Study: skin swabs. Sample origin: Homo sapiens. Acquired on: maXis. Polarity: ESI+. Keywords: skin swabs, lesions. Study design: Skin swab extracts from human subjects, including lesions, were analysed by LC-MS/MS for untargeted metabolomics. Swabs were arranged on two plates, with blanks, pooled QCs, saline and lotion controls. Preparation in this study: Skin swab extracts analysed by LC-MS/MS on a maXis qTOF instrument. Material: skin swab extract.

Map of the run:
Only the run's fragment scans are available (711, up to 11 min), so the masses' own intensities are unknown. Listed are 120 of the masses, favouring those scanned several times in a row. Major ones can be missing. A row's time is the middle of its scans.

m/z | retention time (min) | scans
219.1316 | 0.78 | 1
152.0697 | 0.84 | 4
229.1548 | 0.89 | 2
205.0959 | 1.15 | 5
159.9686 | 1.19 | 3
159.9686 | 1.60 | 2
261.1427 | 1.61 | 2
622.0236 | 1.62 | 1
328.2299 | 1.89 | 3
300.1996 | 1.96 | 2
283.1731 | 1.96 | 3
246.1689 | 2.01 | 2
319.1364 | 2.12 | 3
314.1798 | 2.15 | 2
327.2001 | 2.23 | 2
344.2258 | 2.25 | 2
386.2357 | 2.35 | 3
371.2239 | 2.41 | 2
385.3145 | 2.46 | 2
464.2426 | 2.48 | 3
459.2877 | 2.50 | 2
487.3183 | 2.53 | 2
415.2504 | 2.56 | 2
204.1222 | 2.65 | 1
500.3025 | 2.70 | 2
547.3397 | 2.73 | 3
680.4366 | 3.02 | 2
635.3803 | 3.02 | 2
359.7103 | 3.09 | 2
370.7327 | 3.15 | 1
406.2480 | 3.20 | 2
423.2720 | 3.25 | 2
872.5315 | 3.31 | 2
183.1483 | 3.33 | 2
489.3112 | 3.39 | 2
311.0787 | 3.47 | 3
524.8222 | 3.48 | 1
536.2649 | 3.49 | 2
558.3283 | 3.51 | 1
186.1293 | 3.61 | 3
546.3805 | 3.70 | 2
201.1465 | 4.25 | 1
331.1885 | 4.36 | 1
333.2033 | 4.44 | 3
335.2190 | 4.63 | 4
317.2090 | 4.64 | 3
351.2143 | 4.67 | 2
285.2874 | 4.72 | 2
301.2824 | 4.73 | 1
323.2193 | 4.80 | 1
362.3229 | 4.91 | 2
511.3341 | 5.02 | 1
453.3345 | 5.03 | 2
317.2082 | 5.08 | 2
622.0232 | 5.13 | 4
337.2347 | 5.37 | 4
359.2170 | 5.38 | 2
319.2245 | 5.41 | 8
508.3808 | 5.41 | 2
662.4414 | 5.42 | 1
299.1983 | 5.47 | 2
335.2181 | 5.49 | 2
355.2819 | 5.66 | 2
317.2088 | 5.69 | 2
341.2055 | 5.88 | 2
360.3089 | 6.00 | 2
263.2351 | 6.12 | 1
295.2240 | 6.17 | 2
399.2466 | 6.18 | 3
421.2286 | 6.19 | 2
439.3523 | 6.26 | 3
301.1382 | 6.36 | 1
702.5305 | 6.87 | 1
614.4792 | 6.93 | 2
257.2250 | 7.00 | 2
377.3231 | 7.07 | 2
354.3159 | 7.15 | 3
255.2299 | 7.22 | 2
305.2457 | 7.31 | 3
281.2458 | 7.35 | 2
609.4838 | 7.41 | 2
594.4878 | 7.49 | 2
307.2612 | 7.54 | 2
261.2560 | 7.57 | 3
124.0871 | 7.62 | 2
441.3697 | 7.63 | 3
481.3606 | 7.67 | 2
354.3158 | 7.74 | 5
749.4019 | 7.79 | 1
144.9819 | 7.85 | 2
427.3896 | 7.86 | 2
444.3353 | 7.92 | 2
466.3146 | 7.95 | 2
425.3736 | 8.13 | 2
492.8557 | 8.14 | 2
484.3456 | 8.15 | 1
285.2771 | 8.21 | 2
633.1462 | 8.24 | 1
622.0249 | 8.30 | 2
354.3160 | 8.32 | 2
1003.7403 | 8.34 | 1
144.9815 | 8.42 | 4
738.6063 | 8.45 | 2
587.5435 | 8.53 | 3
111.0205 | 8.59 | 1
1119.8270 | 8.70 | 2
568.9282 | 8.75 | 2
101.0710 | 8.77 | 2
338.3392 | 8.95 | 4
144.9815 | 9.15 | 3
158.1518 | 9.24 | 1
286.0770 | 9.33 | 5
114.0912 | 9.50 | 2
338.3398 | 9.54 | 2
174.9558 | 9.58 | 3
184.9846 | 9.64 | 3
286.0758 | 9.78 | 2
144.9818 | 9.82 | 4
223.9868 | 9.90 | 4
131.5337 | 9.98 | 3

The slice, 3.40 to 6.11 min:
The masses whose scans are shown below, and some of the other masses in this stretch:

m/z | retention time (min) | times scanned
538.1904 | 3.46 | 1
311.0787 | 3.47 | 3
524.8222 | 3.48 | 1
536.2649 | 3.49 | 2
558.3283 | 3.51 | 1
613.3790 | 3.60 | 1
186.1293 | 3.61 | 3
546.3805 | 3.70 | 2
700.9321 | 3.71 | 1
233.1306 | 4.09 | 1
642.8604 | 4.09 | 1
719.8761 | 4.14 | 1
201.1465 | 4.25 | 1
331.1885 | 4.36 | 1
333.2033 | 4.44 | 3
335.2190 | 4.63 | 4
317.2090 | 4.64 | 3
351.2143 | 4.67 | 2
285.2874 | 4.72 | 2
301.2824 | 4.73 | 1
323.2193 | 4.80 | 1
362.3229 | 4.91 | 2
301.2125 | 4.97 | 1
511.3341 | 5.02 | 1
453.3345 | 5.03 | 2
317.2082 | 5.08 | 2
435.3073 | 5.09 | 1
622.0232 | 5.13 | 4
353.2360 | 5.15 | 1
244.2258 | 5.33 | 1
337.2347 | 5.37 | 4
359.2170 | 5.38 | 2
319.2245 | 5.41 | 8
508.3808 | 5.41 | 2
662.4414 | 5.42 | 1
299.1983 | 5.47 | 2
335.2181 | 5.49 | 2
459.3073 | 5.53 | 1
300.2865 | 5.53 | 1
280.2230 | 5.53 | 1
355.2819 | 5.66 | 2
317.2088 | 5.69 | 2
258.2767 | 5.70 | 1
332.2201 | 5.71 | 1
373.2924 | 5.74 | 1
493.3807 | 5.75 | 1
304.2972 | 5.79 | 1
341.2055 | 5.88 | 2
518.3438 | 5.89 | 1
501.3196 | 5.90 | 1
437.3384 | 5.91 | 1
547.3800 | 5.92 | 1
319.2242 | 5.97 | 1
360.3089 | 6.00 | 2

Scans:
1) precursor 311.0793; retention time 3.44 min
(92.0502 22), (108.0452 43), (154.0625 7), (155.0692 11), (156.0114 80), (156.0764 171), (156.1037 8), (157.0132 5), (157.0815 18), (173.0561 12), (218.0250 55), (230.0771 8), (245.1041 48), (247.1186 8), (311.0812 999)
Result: [M+H]+, C12H14N4O4S, COc1cc(NS(=O)(=O)c2ccc(N)cc2)nc(OC)n1, Sulfadimethoxine [level 2] Alternative with the same formula: Sulfadoxine (COc1ncnc(NS(=O)(=O)c2ccc(N)cc2)c1OC).
Annotated peaks:
311.0812: C12H15N4O4S+ (precursor)
247.1186: C12H15N4O2+
245.1041: C12H13N4O2+
173.0561: C6H9N2O4+
156.0764: C6H10N3O2+
156.0114: C6H6NO2S+
155.0692: C8H11O3+
108.0452: C6H6NO+
92.0502: C6H6N+

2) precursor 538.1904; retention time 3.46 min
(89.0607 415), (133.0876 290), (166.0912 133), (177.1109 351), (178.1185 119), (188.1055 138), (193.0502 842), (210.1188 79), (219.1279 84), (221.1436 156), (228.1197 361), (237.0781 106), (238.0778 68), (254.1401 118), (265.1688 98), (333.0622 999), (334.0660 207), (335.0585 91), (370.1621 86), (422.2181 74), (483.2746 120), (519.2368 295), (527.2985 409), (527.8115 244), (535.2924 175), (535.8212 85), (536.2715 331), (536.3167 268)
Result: By mass alone: 89.0607 C4H9O2+. Possible markers: 89.0607 (polyethylene glycol unit). Formula candidates: C29H32NO7S+, score 0.08. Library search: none.

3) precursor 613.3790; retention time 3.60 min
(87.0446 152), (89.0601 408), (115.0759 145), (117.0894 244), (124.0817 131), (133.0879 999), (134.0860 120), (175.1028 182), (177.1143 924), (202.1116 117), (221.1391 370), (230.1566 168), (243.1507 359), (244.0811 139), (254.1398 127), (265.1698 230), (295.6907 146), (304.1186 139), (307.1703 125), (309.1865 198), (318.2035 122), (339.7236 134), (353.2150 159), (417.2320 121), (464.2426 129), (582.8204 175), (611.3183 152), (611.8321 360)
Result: By mass alone: 89.0601 C4H9O2+, 87.0446 C4H7O2+. Possible markers: 89.0601 (polyethylene glycol unit). No confident formula. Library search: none.

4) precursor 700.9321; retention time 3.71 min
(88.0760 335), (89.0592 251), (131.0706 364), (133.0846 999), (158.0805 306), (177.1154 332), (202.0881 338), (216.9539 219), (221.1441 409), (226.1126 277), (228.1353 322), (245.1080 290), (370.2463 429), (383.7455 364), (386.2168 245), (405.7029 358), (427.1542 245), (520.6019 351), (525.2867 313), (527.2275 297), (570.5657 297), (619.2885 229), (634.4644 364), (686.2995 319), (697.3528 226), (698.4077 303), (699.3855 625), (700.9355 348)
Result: By mass alone: 89.0592 C4H9O2+, 88.0760 C4H10NO+. Possible markers: 89.0592 (polyethylene glycol unit). No confident formula. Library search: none.

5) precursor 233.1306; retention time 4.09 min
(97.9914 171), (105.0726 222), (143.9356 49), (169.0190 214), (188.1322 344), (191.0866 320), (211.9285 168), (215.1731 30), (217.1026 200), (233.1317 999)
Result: Best ion formula, uncertain: C18H17+. Possibly formed in the source.

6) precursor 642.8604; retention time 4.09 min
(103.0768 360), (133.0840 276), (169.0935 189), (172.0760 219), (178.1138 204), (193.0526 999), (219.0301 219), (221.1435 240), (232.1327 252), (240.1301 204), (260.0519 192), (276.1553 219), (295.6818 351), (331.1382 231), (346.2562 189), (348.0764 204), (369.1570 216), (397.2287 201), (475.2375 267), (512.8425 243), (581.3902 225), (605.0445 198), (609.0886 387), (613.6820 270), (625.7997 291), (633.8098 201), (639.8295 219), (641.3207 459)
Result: By mass alone: 103.0768 C5H11O2+. No confident formula. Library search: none.

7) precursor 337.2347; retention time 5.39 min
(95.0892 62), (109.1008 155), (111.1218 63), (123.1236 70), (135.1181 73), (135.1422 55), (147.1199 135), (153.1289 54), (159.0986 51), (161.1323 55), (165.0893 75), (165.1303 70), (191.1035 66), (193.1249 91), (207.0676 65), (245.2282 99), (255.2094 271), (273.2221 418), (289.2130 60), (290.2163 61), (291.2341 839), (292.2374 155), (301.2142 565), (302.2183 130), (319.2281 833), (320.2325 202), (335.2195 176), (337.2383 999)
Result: Likely formula C20H32O4 ([M+H]+, ion C20H33O4+). Confidence 0.94.
Annotated peaks:
337.2383: C20H33O4+ (precursor)
319.2281: C20H31O3+
301.2142: C20H29O2+
291.2341: C19H31O2+
289.2130: C19H29O2+
273.2221: C19H29O+
255.2094: C19H27+
245.2282: C18H29+
165.0893: C10H13O2+
161.1323: C12H17+
153.1289: C10H17O+
135.1181: C10H15+
109.1008: C8H13+

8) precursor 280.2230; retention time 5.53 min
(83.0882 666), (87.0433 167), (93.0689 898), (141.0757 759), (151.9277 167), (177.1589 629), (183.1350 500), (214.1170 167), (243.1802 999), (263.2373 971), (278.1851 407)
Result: The ion is C15H31NNaO2+. This ion alone may not settle the call.

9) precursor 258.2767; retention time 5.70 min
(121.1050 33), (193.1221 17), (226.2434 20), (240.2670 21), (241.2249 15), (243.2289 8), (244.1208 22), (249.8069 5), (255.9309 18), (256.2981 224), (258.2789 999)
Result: Best ion formula, uncertain: C16H36NO+. This scan alone may not settle the call.

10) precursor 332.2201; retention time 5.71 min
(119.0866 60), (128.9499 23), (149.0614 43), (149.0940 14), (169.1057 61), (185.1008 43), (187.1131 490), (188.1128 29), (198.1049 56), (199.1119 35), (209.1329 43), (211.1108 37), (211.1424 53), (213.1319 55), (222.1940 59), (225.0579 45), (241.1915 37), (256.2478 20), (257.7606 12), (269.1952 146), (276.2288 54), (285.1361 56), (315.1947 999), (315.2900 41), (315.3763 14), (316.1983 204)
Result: [M+NH4]+ of C20H26O3; best candidate, uncertain: CC(C)c1ccc2c(c1)C(=O)CC1C(C)(C(=O)O)CCCC21C. Confidence 0.56.
Annotated peaks:
315.1947: C20H27O3+
276.2288: C18H30NO+
187.1131: C13H15O+
149.0614: C9H9O2+
119.0866: C9H11+
Chance of each structure for C20H26O3 [M+NH4]+:
CC(C)c1ccc2c(c1)C(=O)CC1C(C)(C(=O)O)CCCC21C: 0.56
CC(C)c1ccc2c(c1)C(=O)CC1C(C)(OC=O)CCCC21C: 0.08
CC(C)c1cc2c(cc1O)C1(C)CCCC3(C)C(=O)OC(C2)C31: 0.06
CC(C)c1ccc2c(c1)CC(=O)C1C(C)(C(=O)O)CCCC21C: 0.05
CC(C)c1ccc2c(c1)C(=O)CC1(C)C(C(=O)O)CCCC21C: 0.05
none of these: 0.20

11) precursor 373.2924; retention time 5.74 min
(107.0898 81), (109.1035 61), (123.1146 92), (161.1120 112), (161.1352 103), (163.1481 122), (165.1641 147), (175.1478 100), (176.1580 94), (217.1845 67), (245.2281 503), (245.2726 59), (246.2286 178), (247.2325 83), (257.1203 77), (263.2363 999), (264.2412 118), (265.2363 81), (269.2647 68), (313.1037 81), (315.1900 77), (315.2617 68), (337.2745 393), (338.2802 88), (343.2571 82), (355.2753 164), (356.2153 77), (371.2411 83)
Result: Best ion formula, uncertain: C21H41O5+. This ion alone may not settle the call. Confidence 0.78.
Annotated peaks:
337.2745: C21H37O3+
263.2363: C18H31O+
245.2281: C18H29+
175.1478: C13H19+
165.1641: C12H21+
163.1481: C12H19+

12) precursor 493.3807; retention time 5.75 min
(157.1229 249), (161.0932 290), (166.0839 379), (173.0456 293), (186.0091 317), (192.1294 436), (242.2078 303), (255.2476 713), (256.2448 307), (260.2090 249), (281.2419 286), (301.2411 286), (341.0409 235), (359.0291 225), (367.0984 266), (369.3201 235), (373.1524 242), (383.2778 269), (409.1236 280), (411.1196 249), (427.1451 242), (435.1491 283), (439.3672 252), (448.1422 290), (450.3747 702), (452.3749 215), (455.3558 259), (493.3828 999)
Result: Mass differences fit HNCO to 450.3747. No confident formula. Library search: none.

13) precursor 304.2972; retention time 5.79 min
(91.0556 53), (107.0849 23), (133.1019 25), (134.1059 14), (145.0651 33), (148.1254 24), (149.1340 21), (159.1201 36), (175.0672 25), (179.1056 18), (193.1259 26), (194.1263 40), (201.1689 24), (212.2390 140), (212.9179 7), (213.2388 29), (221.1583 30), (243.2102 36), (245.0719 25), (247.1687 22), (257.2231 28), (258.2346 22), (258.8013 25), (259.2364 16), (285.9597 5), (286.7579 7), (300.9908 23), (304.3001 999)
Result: Best ion formula, uncertain: C21H38N+.

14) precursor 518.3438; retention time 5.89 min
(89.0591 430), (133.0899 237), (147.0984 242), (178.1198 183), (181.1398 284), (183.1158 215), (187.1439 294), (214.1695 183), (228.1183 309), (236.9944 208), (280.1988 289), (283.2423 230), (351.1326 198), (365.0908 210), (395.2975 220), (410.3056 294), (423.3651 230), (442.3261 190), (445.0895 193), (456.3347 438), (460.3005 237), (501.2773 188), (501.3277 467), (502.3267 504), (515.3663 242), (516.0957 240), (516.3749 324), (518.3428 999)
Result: Best ion formula, uncertain: C30H48NO6+. This ion alone may not settle the call.

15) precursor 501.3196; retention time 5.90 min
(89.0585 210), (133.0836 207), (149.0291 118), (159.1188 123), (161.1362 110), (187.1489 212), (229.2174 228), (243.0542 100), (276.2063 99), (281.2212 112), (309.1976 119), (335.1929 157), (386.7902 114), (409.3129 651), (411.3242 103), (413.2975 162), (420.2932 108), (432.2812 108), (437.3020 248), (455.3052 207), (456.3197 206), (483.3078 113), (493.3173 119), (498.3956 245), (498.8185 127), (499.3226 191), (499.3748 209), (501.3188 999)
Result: Best ion formula, uncertain: C30H45O6+.

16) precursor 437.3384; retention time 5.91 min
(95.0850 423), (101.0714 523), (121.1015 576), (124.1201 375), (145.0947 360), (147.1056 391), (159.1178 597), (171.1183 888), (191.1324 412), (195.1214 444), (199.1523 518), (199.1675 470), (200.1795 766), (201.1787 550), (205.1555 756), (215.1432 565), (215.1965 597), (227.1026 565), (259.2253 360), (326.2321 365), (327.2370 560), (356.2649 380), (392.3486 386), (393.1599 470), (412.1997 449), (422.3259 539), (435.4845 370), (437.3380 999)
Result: Best ion formula, uncertain: C30H45O2+. This scan alone may not settle the call. Much of the strong signal is not assigned to this ion.

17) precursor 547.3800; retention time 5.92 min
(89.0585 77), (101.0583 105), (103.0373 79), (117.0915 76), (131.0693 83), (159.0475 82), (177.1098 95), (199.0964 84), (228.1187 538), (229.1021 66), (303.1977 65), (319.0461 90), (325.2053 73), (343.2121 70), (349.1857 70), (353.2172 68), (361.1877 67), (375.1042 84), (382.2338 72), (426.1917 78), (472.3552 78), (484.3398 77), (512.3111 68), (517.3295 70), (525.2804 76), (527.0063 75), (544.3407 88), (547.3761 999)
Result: By mass alone: 103.0373 C4H7O3+, 89.0585 C4H9O2+. No confident formula. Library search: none.

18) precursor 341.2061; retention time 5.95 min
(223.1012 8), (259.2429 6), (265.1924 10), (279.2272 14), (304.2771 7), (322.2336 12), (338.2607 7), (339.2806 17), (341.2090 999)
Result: Best ion formula, uncertain: C20H30NaO3+. This scan alone may not settle the call.

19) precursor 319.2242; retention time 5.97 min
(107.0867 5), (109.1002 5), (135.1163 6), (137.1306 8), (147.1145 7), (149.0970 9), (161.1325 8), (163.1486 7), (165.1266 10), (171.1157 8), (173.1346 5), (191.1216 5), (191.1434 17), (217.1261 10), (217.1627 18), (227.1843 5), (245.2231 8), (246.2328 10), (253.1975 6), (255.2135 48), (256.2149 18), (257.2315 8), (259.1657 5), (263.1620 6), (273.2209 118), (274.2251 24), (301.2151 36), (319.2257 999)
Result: Likely formula C20H30O3 ([M+H]+, ion C20H31O3+). Confidence 0.82.
Annotated peaks:
319.2257: C20H31O3+ (precursor)
301.2151: C20H29O2+
273.2209: C19H29O+
263.1620: C16H23O3+
253.1975: C19H25+
245.2231: C18H29+
191.1434: C13H19O+
171.1157: C13H15+
165.1266: C11H17O+
163.1486: C12H19+
161.1325: C12H17+
149.0970: C10H13O+
137.1306: C10H17+
135.1163: C10H15+
109.1002: C8H13+
107.0867: C8H11+

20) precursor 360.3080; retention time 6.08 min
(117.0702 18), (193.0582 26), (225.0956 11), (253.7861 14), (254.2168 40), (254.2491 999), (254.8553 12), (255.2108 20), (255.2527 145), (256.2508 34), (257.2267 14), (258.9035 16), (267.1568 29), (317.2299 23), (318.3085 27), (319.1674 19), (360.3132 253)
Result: Likely formula C20H41NO4 ([M+H]+, ion C20H42NO4+). Confidence 0.86.
Annotated peaks:
360.3132: C20H42NO4+ (precursor)
254.2491: C16H32NO+
Chance of each structure for C20H41NO4 [M+H]+:
CCCCCCCCCCCCCC(=O)NCCOCCOCCO (in silico): 0.16
none of these: 0.84

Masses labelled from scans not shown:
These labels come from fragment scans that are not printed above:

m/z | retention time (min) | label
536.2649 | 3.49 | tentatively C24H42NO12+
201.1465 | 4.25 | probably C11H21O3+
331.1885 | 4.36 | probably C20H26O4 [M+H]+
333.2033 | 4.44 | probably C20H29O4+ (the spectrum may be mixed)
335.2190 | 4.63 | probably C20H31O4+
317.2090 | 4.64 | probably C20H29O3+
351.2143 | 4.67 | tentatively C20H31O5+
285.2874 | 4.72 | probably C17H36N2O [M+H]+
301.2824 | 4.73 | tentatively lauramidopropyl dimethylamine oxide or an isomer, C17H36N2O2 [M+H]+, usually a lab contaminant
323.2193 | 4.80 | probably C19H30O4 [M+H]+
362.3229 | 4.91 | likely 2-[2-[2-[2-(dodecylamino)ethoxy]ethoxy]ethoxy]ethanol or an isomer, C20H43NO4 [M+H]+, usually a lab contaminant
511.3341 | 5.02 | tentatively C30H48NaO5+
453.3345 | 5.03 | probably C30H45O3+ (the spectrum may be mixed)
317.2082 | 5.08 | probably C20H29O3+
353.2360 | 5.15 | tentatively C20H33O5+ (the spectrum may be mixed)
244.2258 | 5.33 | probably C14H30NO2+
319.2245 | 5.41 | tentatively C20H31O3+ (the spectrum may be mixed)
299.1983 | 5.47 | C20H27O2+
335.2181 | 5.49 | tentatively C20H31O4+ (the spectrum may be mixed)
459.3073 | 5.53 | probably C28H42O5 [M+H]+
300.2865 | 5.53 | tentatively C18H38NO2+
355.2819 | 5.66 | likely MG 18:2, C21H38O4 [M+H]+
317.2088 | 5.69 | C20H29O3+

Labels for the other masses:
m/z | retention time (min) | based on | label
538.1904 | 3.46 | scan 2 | not assigned
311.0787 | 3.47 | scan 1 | putatively Sulfadimethoxine or an isomer, C12H14N4O4S [M+H]+, often an added standard
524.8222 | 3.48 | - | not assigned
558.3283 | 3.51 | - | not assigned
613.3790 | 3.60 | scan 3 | not assigned
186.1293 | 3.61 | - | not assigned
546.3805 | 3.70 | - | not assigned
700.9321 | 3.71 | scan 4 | not assigned
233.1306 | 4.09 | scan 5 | tentatively C18H17+
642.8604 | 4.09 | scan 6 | not assigned
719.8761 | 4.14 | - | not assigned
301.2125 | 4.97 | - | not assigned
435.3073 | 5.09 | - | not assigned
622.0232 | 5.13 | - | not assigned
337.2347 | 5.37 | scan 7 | probably C20H32O4 [M+H]+
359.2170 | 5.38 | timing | probably [M+Na]+ of the molecule that gives 337.2347 (C20H32O4)
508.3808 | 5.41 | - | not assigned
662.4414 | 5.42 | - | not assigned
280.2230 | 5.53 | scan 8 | probably C15H31NNaO2+
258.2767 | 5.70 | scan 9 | tentatively C16H36NO+
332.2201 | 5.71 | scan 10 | tentatively CC(C)c1ccc2c(c1)C(=O)CC1C(C)(C(=O)O)CCCC21C, C20H26O3 [M+NH4]+
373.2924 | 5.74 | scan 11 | tentatively C21H41O5+
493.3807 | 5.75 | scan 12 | not assigned
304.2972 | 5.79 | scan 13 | tentatively C21H38N+
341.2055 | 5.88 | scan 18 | tentatively C20H30NaO3+
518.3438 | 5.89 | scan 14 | tentatively C30H48NO6+
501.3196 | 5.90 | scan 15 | tentatively C30H45O6+
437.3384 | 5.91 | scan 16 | tentatively C30H45O2+ (the spectrum may be mixed)
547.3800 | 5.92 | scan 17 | not assigned
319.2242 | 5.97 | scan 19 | probably C20H30O3 [M+H]+
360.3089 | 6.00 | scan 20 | probably C20H41NO4 [M+H]+

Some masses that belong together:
- At 5.37 min, 2 masses probably come from one molecule, C20H32O4: 337.2347 [M+H]+ and 359.2170 [M+Na]+.